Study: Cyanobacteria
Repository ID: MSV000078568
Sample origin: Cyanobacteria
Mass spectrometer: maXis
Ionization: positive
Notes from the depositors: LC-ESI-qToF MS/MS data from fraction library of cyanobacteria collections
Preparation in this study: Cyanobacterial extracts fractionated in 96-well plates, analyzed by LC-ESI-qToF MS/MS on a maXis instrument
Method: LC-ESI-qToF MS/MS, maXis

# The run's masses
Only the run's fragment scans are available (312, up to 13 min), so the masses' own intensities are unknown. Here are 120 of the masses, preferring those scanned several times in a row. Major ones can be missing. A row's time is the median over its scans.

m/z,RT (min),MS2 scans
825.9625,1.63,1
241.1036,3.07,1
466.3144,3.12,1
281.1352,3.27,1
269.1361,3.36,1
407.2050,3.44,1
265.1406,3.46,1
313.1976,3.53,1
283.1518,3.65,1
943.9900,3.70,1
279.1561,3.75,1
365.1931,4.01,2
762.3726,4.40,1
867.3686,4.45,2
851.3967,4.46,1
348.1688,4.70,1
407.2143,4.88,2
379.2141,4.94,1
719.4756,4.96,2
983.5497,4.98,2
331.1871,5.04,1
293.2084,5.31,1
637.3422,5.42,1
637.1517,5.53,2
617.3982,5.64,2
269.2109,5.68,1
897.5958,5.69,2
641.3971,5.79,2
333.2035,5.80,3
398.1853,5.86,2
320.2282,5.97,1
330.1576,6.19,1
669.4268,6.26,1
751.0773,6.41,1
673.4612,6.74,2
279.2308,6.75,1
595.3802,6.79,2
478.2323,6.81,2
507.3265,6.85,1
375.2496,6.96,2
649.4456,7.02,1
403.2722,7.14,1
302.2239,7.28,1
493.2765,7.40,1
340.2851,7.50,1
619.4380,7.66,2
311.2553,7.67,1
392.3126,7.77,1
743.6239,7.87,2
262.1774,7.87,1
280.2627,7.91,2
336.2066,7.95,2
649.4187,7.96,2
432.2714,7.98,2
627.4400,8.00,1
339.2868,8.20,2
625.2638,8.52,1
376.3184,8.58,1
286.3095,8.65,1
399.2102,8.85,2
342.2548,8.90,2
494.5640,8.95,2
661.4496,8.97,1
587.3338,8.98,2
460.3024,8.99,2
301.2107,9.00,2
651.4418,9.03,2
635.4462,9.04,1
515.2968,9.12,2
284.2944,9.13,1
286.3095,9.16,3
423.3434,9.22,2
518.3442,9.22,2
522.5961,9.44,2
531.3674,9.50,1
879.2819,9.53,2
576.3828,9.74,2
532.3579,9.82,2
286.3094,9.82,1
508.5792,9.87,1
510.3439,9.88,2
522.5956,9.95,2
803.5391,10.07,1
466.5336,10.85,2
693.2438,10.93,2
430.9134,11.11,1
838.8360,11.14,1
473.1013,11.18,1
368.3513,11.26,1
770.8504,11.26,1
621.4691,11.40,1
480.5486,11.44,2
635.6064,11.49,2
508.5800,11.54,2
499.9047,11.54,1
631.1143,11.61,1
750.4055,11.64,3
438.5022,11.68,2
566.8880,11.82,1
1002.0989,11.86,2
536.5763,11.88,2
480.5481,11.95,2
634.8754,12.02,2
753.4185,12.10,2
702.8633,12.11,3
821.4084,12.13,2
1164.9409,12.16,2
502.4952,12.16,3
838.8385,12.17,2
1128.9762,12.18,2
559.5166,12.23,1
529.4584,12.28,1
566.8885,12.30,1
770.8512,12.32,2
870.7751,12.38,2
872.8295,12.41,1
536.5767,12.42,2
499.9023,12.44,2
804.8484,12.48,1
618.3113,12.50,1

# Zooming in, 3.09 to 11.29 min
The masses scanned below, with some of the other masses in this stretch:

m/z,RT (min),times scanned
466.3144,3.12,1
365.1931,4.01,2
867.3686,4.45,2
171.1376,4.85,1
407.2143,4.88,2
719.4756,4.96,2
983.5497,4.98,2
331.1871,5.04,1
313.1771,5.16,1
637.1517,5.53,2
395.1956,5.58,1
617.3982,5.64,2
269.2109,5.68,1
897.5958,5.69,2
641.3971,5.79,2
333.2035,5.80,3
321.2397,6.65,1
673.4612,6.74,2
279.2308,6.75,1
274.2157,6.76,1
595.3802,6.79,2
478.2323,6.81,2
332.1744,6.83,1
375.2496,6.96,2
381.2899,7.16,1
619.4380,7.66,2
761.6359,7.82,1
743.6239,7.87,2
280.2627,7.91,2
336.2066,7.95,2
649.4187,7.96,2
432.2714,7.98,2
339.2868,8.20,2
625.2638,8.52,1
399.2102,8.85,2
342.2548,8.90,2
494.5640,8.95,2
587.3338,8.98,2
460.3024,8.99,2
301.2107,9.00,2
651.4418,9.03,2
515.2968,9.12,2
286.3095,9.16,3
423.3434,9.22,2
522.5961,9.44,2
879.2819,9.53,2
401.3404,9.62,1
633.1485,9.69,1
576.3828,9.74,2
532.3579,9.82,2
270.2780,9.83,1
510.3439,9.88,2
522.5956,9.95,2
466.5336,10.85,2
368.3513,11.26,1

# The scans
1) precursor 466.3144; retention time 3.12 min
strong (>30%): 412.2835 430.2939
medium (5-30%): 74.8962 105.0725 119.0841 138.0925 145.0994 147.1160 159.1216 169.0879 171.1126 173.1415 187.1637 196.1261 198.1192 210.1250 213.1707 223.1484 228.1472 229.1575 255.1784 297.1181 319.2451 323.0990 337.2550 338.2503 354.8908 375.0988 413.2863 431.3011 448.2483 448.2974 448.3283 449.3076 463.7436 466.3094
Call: Ion formula C26H44NO6+; adduct and structure open. Confidence 0.97.
Peaks:
  430.2939: C26H40NO4+
  412.2835: C26H38NO3+
  229.1575: C16H21O+
  223.1484: C17H19+
  147.1160: C11H15+
  145.0994: C11H13+
  138.0925: C8H12NO+
  119.0841: C9H11+

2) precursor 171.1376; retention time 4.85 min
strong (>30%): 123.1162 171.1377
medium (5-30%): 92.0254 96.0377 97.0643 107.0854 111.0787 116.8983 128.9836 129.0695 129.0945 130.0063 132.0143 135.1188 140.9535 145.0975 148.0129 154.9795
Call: Best ion formula, uncertain: C10H19O2+.

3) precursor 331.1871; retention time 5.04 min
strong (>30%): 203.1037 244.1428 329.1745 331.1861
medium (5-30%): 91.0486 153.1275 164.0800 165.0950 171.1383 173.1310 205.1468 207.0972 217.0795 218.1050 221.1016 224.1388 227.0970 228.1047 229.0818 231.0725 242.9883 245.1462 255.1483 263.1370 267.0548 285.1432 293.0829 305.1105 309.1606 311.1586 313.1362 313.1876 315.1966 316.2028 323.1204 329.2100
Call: Best ion formula, uncertain: C18H28NaO4+. A better scan would help confirm this. Confidence 0.51.
Peaks:
  331.1861: precursor
  285.1432: C16H22NaO3+
  229.0818: C12H14NaO3+
  207.0972: C10H16NaO3+
  203.1037: C11H16NaO2+
  171.1383: C10H19O2+
  153.1275: C10H17O+

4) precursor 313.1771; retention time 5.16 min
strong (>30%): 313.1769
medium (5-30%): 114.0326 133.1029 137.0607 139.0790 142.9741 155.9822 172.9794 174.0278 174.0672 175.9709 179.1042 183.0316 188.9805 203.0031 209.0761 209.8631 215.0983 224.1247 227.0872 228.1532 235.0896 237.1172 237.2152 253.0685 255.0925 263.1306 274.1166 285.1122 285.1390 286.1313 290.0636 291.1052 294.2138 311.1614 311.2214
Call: Best ion formula, uncertain: C18H26NaO3+. This ion alone may not settle the call.

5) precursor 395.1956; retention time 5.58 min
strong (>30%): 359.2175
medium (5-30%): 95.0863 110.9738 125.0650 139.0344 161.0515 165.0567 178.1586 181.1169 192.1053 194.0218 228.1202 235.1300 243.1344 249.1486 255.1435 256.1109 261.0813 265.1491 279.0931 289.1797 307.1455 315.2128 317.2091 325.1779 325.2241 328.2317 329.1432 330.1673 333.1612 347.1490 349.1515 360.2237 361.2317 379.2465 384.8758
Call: Best ion formula, uncertain: C20H33ClNaO4+. Confidence 0.54.
Peaks:
  359.2175: C20H32NaO4+
  349.1515: C18H27ClNaO3+
  243.1344: C14H20NaO2+
  95.0863: C7H11+

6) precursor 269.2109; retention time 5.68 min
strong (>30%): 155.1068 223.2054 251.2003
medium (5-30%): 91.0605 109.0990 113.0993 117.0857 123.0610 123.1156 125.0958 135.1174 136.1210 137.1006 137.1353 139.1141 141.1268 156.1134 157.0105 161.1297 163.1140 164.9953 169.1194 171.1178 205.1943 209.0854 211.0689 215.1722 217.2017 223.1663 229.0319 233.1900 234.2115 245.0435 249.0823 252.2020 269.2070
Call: Best ion formula, uncertain: C16H29O3+. Confidence 0.85.
Peaks:
  251.2003: C16H27O2+
  233.1900: C16H25O+
  223.2054: C15H27O+
  205.1943: C15H25+
  171.1178: C13H15+
  155.1068: C9H15O2+
  141.1268: C9H17O+
  135.1174: C10H15+
  125.0958: C8H13O+
  123.1156: C9H15+

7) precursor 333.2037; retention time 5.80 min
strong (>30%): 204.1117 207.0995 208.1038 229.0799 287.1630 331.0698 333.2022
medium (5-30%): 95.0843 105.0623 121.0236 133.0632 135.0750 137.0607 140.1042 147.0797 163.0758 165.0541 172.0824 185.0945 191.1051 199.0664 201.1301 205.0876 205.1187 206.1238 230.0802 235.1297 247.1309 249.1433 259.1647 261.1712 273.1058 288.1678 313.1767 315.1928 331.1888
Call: C18H30NaO4+; most likely C18H30O4 as [M+Na]+. No structure assigned. A better scan would help confirm this. Confidence 0.75.
Peaks:
  333.2022: precursor
  315.1928: C18H28NaO3+
  287.1630: C16H24NaO3+
  259.1647: C15H24NaO2+
  249.1433: C13H22NaO3+
  235.1297: C12H20NaO3+
  205.1187: C11H18NaO2+
  185.0945: C11H14NaO+
  163.0758: C10H11O2+
  137.0607: C8H9O2+

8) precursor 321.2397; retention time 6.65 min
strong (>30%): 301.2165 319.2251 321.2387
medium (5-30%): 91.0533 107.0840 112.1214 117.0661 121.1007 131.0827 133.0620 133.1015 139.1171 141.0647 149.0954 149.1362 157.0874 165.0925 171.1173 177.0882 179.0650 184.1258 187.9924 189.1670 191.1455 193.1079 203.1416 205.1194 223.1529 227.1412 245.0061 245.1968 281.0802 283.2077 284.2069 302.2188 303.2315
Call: Best ion formula, uncertain: C20H33O3+.

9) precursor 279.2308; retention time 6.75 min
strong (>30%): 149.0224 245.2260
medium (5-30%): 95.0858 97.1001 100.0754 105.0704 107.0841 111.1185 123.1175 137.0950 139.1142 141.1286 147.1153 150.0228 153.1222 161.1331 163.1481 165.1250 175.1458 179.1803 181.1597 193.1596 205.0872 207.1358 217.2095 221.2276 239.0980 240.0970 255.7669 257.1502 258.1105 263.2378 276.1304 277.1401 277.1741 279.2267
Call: Best ion formula, uncertain: C18H31O2+. A better scan would help confirm this.

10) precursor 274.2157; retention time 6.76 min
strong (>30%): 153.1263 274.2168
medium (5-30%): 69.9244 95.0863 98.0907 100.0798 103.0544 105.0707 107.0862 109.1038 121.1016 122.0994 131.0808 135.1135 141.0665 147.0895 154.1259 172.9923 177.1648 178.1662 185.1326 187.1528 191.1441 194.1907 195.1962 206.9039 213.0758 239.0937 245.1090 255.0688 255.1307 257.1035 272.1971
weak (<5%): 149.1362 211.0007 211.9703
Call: Best ion formula, uncertain: C18H28NO+.

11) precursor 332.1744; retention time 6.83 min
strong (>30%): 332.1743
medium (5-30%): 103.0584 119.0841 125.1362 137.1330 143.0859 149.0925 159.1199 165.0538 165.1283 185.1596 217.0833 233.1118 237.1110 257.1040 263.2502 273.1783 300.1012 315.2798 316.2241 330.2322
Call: Best ion formula, uncertain: C18H28ClNNaO+. This ion alone may not settle the call.

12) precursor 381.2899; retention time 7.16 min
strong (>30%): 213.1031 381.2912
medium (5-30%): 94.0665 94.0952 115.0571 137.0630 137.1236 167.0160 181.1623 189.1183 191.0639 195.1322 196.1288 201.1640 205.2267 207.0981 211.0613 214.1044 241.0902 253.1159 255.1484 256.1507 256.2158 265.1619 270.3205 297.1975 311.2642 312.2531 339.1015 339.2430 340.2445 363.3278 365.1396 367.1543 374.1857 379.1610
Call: Best ion formula, uncertain: C25H37N2O+.

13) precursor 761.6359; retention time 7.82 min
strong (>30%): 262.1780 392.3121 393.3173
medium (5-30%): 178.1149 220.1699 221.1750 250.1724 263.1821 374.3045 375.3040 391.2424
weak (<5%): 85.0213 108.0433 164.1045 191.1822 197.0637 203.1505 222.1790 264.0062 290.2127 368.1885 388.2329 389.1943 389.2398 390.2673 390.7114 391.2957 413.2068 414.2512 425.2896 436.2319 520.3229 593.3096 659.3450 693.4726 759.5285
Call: Best ion formula, uncertain: C44H86N2NaO6+. Confidence 0.83.
Peaks:
  290.2127: C18H28NO2+
  221.1750: C11H25O4+
  220.1699: C14H22NO+

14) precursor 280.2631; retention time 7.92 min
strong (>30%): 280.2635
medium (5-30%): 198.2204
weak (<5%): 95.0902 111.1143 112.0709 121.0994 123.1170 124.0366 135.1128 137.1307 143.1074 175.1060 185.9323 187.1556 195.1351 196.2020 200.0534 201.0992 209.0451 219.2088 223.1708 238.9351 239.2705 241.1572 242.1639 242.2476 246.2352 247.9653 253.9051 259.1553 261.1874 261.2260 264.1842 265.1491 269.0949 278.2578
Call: Best ion formula, uncertain: C18H34NO+. Confidence 0.66.
Peaks:
  280.2635: precursor
  242.2476: C15H32NO+
  219.2088: C16H27+
  198.2204: C13H28N+
  137.1307: C10H17+
  123.1170: C9H15+
  121.0994: C9H13+

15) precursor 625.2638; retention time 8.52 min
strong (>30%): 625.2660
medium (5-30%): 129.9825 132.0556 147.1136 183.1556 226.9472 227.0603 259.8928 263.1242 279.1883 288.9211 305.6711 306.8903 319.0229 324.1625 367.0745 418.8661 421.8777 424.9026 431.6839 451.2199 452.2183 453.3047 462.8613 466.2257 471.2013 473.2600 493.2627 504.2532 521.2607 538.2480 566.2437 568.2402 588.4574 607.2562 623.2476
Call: C35H37N4O7+; most likely C35H36N4O7 as [M+H]+. No structure assigned. A better scan would help confirm this. Confidence 0.72.
Peaks:
  625.2660: precursor
  607.2562: C35H35N4O6+
  568.2402: C33H34N3O6+
  263.1242: C10H19N2O6+
  147.1136: C6H15N2O2+
  132.0556: C7H6N3+

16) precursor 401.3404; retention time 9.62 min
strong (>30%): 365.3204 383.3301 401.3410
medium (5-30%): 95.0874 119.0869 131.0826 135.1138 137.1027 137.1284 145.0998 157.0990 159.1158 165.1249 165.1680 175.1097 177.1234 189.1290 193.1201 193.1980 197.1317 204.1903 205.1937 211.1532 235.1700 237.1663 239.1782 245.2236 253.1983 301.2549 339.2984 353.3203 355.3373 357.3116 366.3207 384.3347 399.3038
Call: Ion formula C27H45O2+; adduct and structure open. Confidence 1.00.
Possible structures (probability):
  alfacalcidol, C=C1C(=CC=C2CCCC3(C)C2CCC3C(C)CCCC(C)C)CC(O)CC1O as [M+H]+ 0.09
  7-Dehydrocholesterol 5,6-oxide, CC(C)CCCC(C)C1CCC2C3=CC4OC45CC(O)CCC5(C)C3CCC21C as [M+H]+ 0.05
  cholestan-6-oxo-3,5-diol (LMST01010126), CC(C)CCCC(C)C1CCC2C3CC(=O)C4(O)CC(O)CCC4(C)C3CCC12C as [M+H-H2O]+ 0.04
  other 0.82
Peaks:
  401.3410: precursor
  383.3301: C27H43O+
  365.3204: C27H41+
  357.3116: C25H41O+
  355.3373: C26H43+
  353.3203: C26H41+
  301.2549: C21H33O+
  245.2236: C18H29+
  235.1700: C15H23O2+
  205.1937: C15H25+
  197.1317: C15H17+
  193.1201: C12H17O2+
  189.1290: C13H17O+
  175.1097: C12H15O+
  159.1158: C12H15+
  145.0998: C11H13+
  119.0869: C9H11+
  95.0874: C7H11+

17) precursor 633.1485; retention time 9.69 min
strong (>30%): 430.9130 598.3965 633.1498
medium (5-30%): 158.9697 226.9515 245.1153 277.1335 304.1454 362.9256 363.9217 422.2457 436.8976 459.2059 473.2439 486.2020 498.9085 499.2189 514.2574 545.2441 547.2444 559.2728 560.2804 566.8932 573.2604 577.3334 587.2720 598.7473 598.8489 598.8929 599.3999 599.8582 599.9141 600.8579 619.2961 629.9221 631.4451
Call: Best ion formula, uncertain: C27H30NaO16+. A better scan would help confirm this. Much of the strong signal is not assigned to this ion.

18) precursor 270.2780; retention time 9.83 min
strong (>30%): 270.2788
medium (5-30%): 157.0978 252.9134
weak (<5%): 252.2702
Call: Best ion formula, uncertain: C17H36NO+. A better scan would help confirm this.

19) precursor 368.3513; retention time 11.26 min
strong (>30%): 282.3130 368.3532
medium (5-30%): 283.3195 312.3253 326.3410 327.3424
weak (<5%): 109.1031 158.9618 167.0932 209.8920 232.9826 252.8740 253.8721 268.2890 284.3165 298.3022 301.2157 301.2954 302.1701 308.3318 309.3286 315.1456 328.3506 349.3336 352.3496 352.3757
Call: Ion formula C23H46NO2+; adduct and structure open. Confidence 0.99.
Peaks:
  368.3532: precursor
  326.3410: C21H44NO+
  312.3253: C20H42NO+
  308.3318: C21H42N+
  282.3130: C19H40N+

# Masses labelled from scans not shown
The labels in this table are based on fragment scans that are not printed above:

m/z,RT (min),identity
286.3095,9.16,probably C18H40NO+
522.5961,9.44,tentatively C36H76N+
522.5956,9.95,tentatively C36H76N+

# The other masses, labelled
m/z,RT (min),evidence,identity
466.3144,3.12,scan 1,C26H44NO6+
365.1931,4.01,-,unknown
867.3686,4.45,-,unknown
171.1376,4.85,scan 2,tentatively C10H19O2+
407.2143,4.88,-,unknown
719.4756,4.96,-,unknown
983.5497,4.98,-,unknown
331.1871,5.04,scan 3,tentatively C18H28NaO4+
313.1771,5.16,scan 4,tentatively C18H26NaO3+
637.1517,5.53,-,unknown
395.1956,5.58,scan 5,tentatively C20H33ClNaO4+
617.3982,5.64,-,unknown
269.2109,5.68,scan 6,tentatively C16H29O3+
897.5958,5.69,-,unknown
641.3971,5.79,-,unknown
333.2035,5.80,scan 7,probably C18H30O4 [M+Na]+
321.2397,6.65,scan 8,tentatively C20H33O3+
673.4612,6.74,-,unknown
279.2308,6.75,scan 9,tentatively C18H31O2+
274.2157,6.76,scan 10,tentatively C18H28NO+
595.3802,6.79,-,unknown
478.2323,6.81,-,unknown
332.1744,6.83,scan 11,tentatively C18H28ClNNaO+
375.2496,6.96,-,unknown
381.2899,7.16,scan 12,tentatively C25H37N2O+
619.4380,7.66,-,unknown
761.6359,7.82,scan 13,tentatively C44H86N2NaO6+
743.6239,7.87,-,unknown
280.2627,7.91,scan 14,tentatively C18H34NO+
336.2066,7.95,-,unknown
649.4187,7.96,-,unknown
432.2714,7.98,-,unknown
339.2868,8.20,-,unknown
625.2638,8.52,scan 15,probably C35H36N4O7 [M+H]+
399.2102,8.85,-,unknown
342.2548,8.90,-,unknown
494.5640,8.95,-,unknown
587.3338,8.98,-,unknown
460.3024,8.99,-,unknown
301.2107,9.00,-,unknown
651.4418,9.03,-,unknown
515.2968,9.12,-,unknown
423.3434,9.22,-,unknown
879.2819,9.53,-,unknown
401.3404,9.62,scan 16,C27H45O2+
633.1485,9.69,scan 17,tentatively C27H30NaO16+ (the spectrum may be mixed)
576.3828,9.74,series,"likely a PEG-type polymer or detergent, in a series 44.026 Da apart in neutral mass"
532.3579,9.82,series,"likely a PEG-type polymer or detergent, in a series 44.026 Da apart in neutral mass"
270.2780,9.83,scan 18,tentatively C17H36NO+
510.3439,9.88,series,"likely a PEG-type polymer or detergent, in a series 44.026 Da apart in neutral mass"
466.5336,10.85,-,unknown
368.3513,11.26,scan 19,C23H46NO2+